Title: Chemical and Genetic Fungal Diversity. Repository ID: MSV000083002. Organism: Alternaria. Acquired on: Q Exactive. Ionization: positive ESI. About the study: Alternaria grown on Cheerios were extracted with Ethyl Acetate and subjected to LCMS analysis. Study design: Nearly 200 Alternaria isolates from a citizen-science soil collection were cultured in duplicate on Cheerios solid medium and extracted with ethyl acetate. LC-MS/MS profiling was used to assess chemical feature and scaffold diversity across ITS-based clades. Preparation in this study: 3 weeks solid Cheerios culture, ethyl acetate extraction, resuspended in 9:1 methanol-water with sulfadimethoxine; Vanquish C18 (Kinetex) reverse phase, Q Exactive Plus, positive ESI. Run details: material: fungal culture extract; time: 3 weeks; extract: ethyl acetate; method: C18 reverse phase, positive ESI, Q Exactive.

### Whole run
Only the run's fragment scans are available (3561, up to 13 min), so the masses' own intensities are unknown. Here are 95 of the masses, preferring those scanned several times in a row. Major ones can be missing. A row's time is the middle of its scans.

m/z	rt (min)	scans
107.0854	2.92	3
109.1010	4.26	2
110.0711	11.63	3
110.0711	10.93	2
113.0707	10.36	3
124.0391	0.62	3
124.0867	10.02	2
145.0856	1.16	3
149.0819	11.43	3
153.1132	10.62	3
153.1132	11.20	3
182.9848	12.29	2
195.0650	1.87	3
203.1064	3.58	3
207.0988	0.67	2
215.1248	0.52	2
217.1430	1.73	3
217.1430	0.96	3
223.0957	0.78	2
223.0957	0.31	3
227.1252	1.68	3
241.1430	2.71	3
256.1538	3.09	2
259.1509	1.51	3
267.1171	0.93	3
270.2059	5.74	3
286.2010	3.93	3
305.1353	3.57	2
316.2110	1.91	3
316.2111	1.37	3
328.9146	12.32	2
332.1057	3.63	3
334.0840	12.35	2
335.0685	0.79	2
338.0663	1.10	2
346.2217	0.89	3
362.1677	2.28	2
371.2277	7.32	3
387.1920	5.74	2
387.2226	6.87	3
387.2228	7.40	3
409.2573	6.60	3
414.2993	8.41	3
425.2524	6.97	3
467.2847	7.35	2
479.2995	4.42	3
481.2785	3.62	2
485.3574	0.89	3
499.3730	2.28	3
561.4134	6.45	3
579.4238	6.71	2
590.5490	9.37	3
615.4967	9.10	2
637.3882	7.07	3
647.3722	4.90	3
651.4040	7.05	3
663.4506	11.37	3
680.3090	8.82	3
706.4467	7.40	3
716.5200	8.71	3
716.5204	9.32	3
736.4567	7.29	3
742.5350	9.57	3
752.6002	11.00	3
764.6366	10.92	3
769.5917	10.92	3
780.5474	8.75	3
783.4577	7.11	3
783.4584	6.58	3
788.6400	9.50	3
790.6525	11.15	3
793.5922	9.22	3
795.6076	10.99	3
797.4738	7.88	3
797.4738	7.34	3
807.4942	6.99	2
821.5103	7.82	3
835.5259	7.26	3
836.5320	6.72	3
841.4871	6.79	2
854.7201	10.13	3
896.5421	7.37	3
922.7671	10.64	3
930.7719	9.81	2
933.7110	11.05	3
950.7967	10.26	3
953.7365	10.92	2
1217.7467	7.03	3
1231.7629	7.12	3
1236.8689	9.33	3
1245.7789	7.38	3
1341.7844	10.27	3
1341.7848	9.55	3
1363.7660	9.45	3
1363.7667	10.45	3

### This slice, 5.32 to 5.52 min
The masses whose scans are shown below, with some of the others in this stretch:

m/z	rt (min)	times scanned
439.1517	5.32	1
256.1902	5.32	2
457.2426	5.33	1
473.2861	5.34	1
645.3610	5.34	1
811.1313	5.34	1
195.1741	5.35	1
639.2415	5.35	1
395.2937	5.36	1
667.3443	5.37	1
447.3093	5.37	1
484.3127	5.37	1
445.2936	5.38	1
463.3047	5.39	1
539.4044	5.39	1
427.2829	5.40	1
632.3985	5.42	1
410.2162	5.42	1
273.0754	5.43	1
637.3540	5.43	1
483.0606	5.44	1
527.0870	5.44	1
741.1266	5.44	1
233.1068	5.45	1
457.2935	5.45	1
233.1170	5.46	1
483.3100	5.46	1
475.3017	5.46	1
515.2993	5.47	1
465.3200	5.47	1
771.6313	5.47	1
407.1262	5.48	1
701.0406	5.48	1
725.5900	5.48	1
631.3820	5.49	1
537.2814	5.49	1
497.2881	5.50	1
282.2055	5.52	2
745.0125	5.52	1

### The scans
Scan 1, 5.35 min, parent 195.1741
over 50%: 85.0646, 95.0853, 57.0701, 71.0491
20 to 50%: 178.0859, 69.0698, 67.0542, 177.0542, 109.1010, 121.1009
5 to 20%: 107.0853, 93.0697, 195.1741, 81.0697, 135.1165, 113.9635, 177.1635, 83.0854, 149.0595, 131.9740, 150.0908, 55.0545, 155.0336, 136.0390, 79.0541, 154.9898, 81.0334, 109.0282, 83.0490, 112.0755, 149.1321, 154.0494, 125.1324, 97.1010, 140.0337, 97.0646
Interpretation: Ion formula C13H23O+; adduct and structure open.
Peak assignments:
  55.0545 C4H7+ loss of C9H16O
  57.0701 C4H9+ loss of C9H14O
  67.0542 C5H7+ loss of C8H16O
  69.0698 C5H9+ loss of C8H14O
  71.0491 C4H7O+ loss of C9H16
  79.0541 C6H7+ loss of C7H16O
  81.0334 C5H5O+ loss of C8H18
  81.0697 C6H9+ loss of C7H14O
  83.0490 C5H7O+ loss of C8H16
  83.0854 C6H11+ loss of C7H12O
  85.0646 C5H9O+ loss of C8H14
  93.0697 C7H9+ loss of C6H14O
  95.0853 C7H11+ loss of C6H12O
  97.0646 C6H9O+ loss of C7H14
  97.1010 C7H13+ loss of C6H10O
  107.0853 C8H11+ loss of C5H12O
  109.1010 C8H13+ loss of C5H10O
  125.1324 C9H17+ loss of C4H6O
  135.1165 C10H15+ loss of C3H8O
  149.1321 C11H17+ loss of C2H6O
  177.1635 C13H21+ loss of H2O
  195.1741 C13H23O+ precursor

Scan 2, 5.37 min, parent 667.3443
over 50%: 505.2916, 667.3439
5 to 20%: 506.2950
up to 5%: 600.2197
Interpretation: Ion formula C36H52NaO10+; adduct and structure open.
Peak assignments:
  505.2916 C30H42NaO5+ loss of C6H10O5
  667.3439 C36H52NaO10+ precursor

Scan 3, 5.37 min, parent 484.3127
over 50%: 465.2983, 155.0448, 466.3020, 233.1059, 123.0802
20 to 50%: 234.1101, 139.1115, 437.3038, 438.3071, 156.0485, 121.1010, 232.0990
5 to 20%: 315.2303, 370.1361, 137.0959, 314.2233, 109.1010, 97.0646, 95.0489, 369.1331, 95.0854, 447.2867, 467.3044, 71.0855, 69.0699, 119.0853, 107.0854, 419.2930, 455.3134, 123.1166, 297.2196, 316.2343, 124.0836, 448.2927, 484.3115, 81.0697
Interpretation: Losses from the precursor: H2O to 466.3020, CH2O2 to 438.3071. Fragments with one fitting formula: 155.0448 C6H7N2O3+, 139.1115 C9H15O+, 137.0959 C9H13O+, 123.1166 C9H15+, 123.0802 C8H11O+, 119.0853 C9H11+, 109.1010 C8H13+, 107.0854 C8H11+, 97.0646 C6H9O+, 95.0854 C7H11+, 95.0489 C6H7O+, 81.0697 C6H9+, 71.0855 C5H11+, 69.0699 C5H9+. No confident formula. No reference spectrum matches.

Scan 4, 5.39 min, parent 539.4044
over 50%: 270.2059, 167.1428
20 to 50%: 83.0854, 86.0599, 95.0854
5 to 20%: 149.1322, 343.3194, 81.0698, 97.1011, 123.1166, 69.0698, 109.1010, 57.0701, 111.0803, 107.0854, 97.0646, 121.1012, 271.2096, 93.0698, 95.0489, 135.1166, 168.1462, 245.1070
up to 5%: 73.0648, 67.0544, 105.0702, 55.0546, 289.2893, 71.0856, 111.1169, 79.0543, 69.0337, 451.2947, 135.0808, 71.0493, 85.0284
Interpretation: Ion formula C30H55N2O6+; adduct and structure open.
Peak assignments:
  55.0546 C4H7+
  57.0701 C4H9+
  67.0544 C5H7+
  69.0698 C5H9+
  73.0648 C4H9O+
  81.0698 C6H9+
  83.0854 C6H11+
  86.0599 C4H8NO+
  93.0698 C7H9+
  95.0489 C6H7O+
  95.0854 C7H11+
  97.0646 C6H9O+
  97.1011 C7H13+
  105.0702 C8H9+
  107.0854 C8H11+
  109.1010 C8H13+
  111.0803 C7H11O+
  123.1166 C9H15+
  135.1166 C10H15+
  149.1322 C11H17+
  167.1428 C11H19O+
  270.2059 C15H28NO3+
  343.3194 C21H43O3+ loss of C9H12N2O3

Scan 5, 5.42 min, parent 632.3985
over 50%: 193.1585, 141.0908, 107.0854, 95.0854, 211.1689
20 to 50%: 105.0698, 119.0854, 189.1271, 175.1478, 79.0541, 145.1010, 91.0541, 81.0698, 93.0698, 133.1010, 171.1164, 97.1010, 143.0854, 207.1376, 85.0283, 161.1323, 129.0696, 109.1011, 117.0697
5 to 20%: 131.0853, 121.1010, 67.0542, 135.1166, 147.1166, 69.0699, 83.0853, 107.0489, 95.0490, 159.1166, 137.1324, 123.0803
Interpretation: C32H58NO11+; most likely C32H54O11 as [M+NH4]+. No structure assigned. Another ion of the same compound would help confirm this.
Peak assignments:
  67.0542 C5H7+
  69.0699 C5H9+
  79.0541 C6H7+
  81.0698 C6H9+
  83.0853 C6H11+
  85.0283 C4H5O2+
  91.0541 C7H7+
  93.0698 C7H9+
  95.0490 C6H7O+
  95.0854 C7H11+
  97.1010 C7H13+
  105.0698 C8H9+
  107.0489 C7H7O+
  107.0854 C8H11+
  109.1011 C8H13+
  117.0697 C9H9+
  119.0854 C9H11+
  123.0803 C8H11O+
  129.0696 C10H9+
  131.0853 C10H11+
  133.1010 C10H13+
  135.1166 C10H15+
  137.1324 C10H17+
  141.0908 C8H13O2+
  143.0854 C11H11+
  145.1010 C11H13+
  147.1166 C11H15+
  159.1166 C12H15+
  161.1323 C12H17+
  171.1164 C13H15+
  175.1478 C13H19+
  189.1271 C13H17O+
  193.1585 C13H21O+
  207.1376 C13H19O2+
  211.1689 C13H23O2+

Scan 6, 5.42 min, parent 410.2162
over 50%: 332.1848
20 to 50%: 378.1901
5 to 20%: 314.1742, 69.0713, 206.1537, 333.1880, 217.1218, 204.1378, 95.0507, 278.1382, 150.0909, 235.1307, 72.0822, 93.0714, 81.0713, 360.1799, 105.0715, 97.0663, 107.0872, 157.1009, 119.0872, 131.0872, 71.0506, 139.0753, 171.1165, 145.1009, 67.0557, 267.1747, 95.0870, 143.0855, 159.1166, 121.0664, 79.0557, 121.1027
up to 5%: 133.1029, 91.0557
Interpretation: C21H32NO7+; most likely C21H31NO7 as [M+H]+. No structure assigned.
Peak assignments:
  139.0753 C8H11O2+
  143.0855 C11H11+
  145.1009 C11H13+
  150.0909 C9H12NO+
  157.1009 C12H13+
  159.1166 C12H15+
  171.1165 C13H15+
  204.1378 C13H18NO+
  206.1537 C13H20NO+
  217.1218 C14H17O2+ loss of C7H15NO5
  267.1747 C19H23O+
  278.1382 C15H20NO4+ loss of C6H12O3
  314.1742 C19H24NO3+
  332.1848 C19H26NO4+ loss of C2H6O3
  360.1799 C20H26NO5+
  378.1901 C20H28NO6+ loss of CH4O

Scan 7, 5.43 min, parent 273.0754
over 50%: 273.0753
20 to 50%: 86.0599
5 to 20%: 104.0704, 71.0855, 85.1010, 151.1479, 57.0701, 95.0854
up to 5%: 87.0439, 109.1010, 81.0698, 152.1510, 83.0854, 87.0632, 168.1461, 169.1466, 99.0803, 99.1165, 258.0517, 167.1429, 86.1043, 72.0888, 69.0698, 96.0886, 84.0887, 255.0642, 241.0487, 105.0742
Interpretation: C15H13O5+; most likely C15H12O5 as [M+H]+. No structure assigned.

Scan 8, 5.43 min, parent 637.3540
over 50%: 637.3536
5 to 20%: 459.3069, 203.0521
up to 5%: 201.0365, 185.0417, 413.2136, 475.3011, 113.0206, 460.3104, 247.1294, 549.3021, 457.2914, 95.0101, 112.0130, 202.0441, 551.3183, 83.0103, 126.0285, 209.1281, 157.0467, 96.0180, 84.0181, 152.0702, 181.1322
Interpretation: Elutes with scan 5, and together they fit one molecule, C32H54O11, as [M+NH4]+ there and [M+Na]+ here. That would make the ion C32H54NaO11+.
Peak assignments:
  83.0103 C2H4NaO2+
  95.0101 C3H4NaO2+
  113.0206 C3H6NaO3+
  185.0417 C6H10NaO5+
  201.0365 C6H10NaO6+
  203.0521 C6H12NaO6+
  247.1294 C13H20NaO3+
  413.2136 C19H34NaO8+
  457.2914 C26H42NaO5+ loss of C6H12O6
  459.3069 C26H44NaO5+ loss of C6H10O6
  475.3011 C26H44NaO6+ loss of C6H10O5
  549.3021 C28H46NaO9+ loss of C4H8O2
  551.3183 C28H48NaO9+ loss of C4H6O2
  637.3536 C32H54NaO11+ precursor

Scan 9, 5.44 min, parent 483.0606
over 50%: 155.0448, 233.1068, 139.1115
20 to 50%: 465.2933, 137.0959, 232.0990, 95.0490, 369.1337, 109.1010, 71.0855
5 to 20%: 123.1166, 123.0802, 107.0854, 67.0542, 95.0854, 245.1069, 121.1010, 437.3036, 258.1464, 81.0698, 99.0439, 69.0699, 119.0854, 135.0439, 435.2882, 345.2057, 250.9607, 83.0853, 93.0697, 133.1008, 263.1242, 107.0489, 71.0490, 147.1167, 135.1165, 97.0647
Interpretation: C22H19N4O3S3+; most likely C22H18N4O3S3 as [M+H]+. No structure assigned.
Peak assignments:
  67.0542 C5H7+
  69.0699 C5H9+
  71.0490 C4H7O+
  81.0698 C6H9+
  83.0853 C6H11+
  93.0697 C7H9+
  95.0490 C6H7O+
  95.0854 C7H11+
  97.0647 C6H9O+
  99.0439 C5H7O2+
  107.0489 C7H7O+
  107.0854 C8H11+
  119.0854 C9H11+
  123.0802 C8H11O+
  133.1008 C10H13+
  135.0439 C8H7O2+
  155.0448 C6H7N2O3+

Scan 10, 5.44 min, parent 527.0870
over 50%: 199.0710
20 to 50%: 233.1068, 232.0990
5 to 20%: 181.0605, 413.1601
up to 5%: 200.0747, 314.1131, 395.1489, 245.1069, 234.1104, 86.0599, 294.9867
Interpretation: C24H23N4O4S3+; most likely C24H22N4O4S3 as [M+H]+. No structure assigned. Likely class: Indoles and derivatives.
Peak assignments:
  181.0605 C8H9N2O3+
  199.0710 C8H11N2O4+

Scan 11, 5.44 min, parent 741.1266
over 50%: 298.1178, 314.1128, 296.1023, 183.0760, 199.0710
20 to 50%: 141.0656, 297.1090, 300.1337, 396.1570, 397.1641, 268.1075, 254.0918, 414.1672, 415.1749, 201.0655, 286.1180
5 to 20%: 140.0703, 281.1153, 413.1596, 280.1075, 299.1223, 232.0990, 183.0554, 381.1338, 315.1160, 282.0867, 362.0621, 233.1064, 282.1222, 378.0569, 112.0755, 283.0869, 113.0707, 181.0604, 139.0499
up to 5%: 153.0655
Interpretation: Fragments with one fitting formula: 141.0656 C6H9N2O2+, 140.0703 C7H10NO2+, 139.0499 C6H7N2O2+, 113.0707 C5H9N2O+, 112.0755 C6H10NO+. No confident formula. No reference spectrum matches.

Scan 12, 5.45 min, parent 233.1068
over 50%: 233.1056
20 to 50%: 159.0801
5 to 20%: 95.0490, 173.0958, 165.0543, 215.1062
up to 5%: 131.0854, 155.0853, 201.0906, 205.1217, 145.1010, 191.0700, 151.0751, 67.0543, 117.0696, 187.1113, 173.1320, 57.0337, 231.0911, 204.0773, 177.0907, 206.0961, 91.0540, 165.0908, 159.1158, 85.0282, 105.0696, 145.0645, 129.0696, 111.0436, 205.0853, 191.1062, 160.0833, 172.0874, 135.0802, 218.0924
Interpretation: Fragments with one fitting formula: 173.1320 C13H17+, 95.0490 C6H7O+, 85.0282 C4H5O2+, 67.0543 C5H7+, 57.0337 C3H5O+. No confident formula. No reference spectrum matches.

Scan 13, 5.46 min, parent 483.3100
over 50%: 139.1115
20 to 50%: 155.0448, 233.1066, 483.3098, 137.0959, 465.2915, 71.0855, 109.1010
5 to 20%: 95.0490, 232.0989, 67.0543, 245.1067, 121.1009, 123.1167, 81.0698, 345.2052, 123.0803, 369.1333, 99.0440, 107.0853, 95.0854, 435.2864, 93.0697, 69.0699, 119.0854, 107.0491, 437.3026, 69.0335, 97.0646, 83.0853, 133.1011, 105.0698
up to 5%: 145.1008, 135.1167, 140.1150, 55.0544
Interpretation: Ion formula probably C30H43O5+. Possibly formed in the source.
Peak assignments:
  55.0544 C4H7+
  67.0543 C5H7+
  69.0335 C4H5O+
  69.0699 C5H9+
  71.0855 C5H11+
  81.0698 C6H9+
  83.0853 C6H11+
  93.0697 C7H9+
  95.0490 C6H7O+
  95.0854 C7H11+
  97.0646 C6H9O+
  99.0440 C5H7O2+
  105.0698 C8H9+
  107.0491 C7H7O+
  107.0853 C8H11+
  109.1010 C8H13+
  119.0854 C9H11+
  123.0803 C8H11O+
  123.1167 C9H15+
  133.1011 C10H13+
  135.1167 C10H15+
  137.0959 C9H13O+
  139.1115 C9H15O+
  145.1008 C11H13+
  345.2052 C21H29O4+ loss of C9H14O
  483.3098 C30H43O5+ precursor

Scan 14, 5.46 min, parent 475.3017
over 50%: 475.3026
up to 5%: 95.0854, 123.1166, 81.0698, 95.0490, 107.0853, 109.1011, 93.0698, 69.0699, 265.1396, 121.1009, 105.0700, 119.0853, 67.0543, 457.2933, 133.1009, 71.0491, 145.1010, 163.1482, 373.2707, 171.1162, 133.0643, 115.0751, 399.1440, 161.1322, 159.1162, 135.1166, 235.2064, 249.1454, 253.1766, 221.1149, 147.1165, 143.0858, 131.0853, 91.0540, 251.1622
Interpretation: Tentative formulas, best first: C26H44NaO6+ 0.77. The first would be C26H44O6 as [M+Na]+. If C26H44NaO6+: assigned ions: 457.2933 C26H42NaO5+, 373.2707 C22H38NaO3+, 265.1396 C13H22NaO4+, 253.1766 C13H26NaO3+, 251.1622 C13H24NaO3+, 249.1454 C13H22NaO3+, 221.1149 C11H18NaO3+, 171.1162 C13H15+, 163.1482 C12H19+, 161.1322 C12H17+, 159.1162 C12H15+, 147.1165 C11H15+, 145.1010 C11H13+, 143.0858 C11H11+, 135.1166 C10H15+, 133.1009 C10H13+, 133.0643 C9H9O+, 131.0853 C10H11+, 123.1166 C9H15+, 119.0853 C9H11+, 115.0751 C6H11O2+, 109.1011 C8H13+, 107.0853 C8H11+, 105.0700 C8H9+, 95.0854 C7H11+, 95.0490 C6H7O+, 93.0698 C7H9+, 91.0540 C7H7+, 81.0698 C6H9+, 71.0491 C4H7O+, 69.0699 C5H9+, 67.0543 C5H7+. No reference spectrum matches.

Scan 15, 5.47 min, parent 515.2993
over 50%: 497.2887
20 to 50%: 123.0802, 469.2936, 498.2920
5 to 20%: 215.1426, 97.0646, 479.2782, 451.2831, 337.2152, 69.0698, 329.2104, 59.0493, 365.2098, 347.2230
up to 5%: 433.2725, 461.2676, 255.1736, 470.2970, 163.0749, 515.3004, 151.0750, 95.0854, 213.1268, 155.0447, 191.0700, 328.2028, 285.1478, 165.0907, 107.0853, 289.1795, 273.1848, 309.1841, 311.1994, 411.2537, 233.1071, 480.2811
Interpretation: Ion formula C30H43O7+; adduct and structure open.
Peak assignments:
  59.0493 C3H7O+
  69.0698 C5H9+
  97.0646 C6H9O+
  123.0802 C8H11O+
  215.1426 C15H19O+
  255.1736 C18H23O+
  329.2104 C21H29O3+ loss of C9H14O4
  337.2152 C23H29O2+ loss of C7H14O5
  365.2098 C24H29O3+ loss of C6H14O4
  433.2725 C29H37O3+
  451.2831 C29H39O4+ loss of CH2O2 + H2O
  461.2676 C30H37O4+ loss of 3 H2O
  469.2936 C29H41O5+ loss of CH2O2
  479.2782 C30H39O5+ loss of 2 H2O
  497.2887 C30H41O6+ loss of H2O
  515.3004 C30H43O7+ precursor

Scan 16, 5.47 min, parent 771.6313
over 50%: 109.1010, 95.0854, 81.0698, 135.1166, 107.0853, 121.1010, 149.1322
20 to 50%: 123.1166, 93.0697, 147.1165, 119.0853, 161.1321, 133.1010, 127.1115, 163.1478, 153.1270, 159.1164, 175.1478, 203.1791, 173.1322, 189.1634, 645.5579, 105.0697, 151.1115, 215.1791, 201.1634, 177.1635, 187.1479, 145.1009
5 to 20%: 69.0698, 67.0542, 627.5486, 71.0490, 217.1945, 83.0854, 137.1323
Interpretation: Fragments with one fitting formula: 173.1322 C13H17+, 163.1478 C12H19+, 161.1321 C12H17+, 159.1164 C12H15+, 153.1270 C10H17O+, 151.1115 C10H15O+, 149.1322 C11H17+, 147.1165 C11H15+, 145.1009 C11H13+, 137.1323 C10H17+, 135.1166 C10H15+, 133.1010 C10H13+, 127.1115 C8H15O+, 123.1166 C9H15+, 119.0853 C9H11+, 109.1010 C8H13+, 107.0853 C8H11+, 105.0697 C8H9+, 95.0854 C7H11+, 93.0697 C7H9+, 83.0854 C6H11+, 81.0698 C6H9+, 71.0490 C4H7O+, 69.0698 C5H9+, 67.0542 C5H7+. No confident formula. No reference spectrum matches.

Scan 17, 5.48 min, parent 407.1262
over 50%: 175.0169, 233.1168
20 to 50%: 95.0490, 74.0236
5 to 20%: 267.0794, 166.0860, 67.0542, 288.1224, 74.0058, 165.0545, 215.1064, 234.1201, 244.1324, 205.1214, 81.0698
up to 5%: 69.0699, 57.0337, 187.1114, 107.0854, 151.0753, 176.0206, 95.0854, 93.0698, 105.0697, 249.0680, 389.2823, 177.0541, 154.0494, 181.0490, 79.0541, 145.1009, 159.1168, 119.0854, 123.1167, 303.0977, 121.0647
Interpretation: Tentative formulas, best first: C19H23N2O6S+ 0.77. The first would be C19H22N2O6S as [M+H]+. If C19H23N2O6S+: assigned ions: 288.1224 C16H18NO4+, 267.0794 C12H15N2O3S+, 244.1324 C15H18NO2+, 233.1168 C14H17O3+, 215.1064 C14H15O2+, 205.1214 C13H17O2+, 187.1114 C13H15O+, 166.0860 C9H12NO2+, 165.0545 C9H9O3+, 107.0854 C8H11+, 95.0490 C6H7O+, 81.0698 C6H9+, 74.0236 C2H4NO2+, 74.0058 C2H4NS+, 69.0699 C5H9+, 67.0542 C5H7+, 57.0337 C3H5O+. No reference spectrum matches.

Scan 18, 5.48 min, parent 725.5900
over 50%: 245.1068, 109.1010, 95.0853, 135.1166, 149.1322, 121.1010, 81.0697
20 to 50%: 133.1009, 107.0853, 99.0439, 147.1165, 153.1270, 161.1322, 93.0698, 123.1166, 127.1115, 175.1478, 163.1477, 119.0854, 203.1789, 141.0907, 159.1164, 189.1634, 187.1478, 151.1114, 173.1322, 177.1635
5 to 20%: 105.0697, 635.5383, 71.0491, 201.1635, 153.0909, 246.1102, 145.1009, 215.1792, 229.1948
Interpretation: Fragments with one fitting formula: 173.1322 C13H17+, 163.1477 C12H19+, 161.1322 C12H17+, 159.1164 C12H15+, 153.1270 C10H17O+, 153.0909 C9H13O2+, 151.1114 C10H15O+, 149.1322 C11H17+, 147.1165 C11H15+, 145.1009 C11H13+, 141.0907 C8H13O2+, 135.1166 C10H15+, 133.1009 C10H13+, 127.1115 C8H15O+, 123.1166 C9H15+, 119.0854 C9H11+, 109.1010 C8H13+, 107.0853 C8H11+, 105.0697 C8H9+, 99.0439 C5H7O2+, 95.0853 C7H11+, 93.0698 C7H9+, 81.0697 C6H9+, 71.0491 C4H7O+. No confident formula. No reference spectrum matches.

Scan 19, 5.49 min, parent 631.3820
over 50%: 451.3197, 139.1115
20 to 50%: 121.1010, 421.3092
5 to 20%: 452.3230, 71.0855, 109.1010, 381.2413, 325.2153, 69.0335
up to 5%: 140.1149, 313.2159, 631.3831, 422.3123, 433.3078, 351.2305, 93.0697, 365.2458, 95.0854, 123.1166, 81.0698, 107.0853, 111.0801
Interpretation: C36H55O9+; most likely C36H54O9 as [M+H]+. No structure assigned.
Peak assignments:
  69.0335 C4H5O+
  71.0855 C5H11+
  109.1010 C8H13+
  139.1115 C9H15O+
  313.2159 C21H29O2+
  325.2153 C22H29O2+
  381.2413 C25H33O3+
  421.3092 C29H41O2+
  451.3197 C30H43O3+ loss of C6H12O6
  631.3831 C36H55O9+ precursor

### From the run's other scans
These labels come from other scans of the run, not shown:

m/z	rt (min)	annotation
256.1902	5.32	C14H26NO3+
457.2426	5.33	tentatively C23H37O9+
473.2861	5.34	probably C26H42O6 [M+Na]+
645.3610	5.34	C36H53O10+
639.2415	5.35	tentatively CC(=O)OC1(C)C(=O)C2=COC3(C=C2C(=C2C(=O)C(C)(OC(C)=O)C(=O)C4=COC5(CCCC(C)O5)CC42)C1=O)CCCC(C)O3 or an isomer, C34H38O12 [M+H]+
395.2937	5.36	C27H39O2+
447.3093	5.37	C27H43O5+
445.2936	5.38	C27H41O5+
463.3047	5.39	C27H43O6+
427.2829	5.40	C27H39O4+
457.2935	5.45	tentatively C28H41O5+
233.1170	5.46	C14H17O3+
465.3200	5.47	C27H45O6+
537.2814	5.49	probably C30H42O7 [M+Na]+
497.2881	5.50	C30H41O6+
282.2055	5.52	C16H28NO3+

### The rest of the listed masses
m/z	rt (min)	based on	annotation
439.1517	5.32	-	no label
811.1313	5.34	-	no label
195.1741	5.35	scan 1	C13H23O+
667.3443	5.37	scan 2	C36H52NaO10+
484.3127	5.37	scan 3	no label
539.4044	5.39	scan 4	C30H55N2O6+
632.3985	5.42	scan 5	probably C32H54O11 [M+NH4]+
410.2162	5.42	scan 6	probably C21H31NO7 [M+H]+
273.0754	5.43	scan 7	probably C15H12O5 [M+H]+
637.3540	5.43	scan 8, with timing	probably [M+Na]+ of the molecule that gives 632.3985 (C32H54O11)
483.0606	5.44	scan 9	probably C22H18N4O3S3 [M+H]+
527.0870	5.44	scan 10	probably C24H22N4O4S3 [M+H]+
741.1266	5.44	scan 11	no label
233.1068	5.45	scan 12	no label
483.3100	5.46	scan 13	tentatively C30H43O5+
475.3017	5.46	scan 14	no label
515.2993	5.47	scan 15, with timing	probably [M+H]+ of the molecule that gives 537.2814 (C30H42O7)
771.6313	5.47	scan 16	no label
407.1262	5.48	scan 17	no label
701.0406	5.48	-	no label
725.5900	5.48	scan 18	no label
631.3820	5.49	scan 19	probably C36H54O9 [M+H]+
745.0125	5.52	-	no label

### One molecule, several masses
- At 5.42 min, 2 masses probably come from one molecule, C32H54O11: 632.3985 [M+NH4]+ and 637.3540 [M+Na]+.
- At 5.49 min, 2 masses probably come from one molecule, C30H42O7: 537.2814 [M+Na]+ and 515.2993 [M+H]+.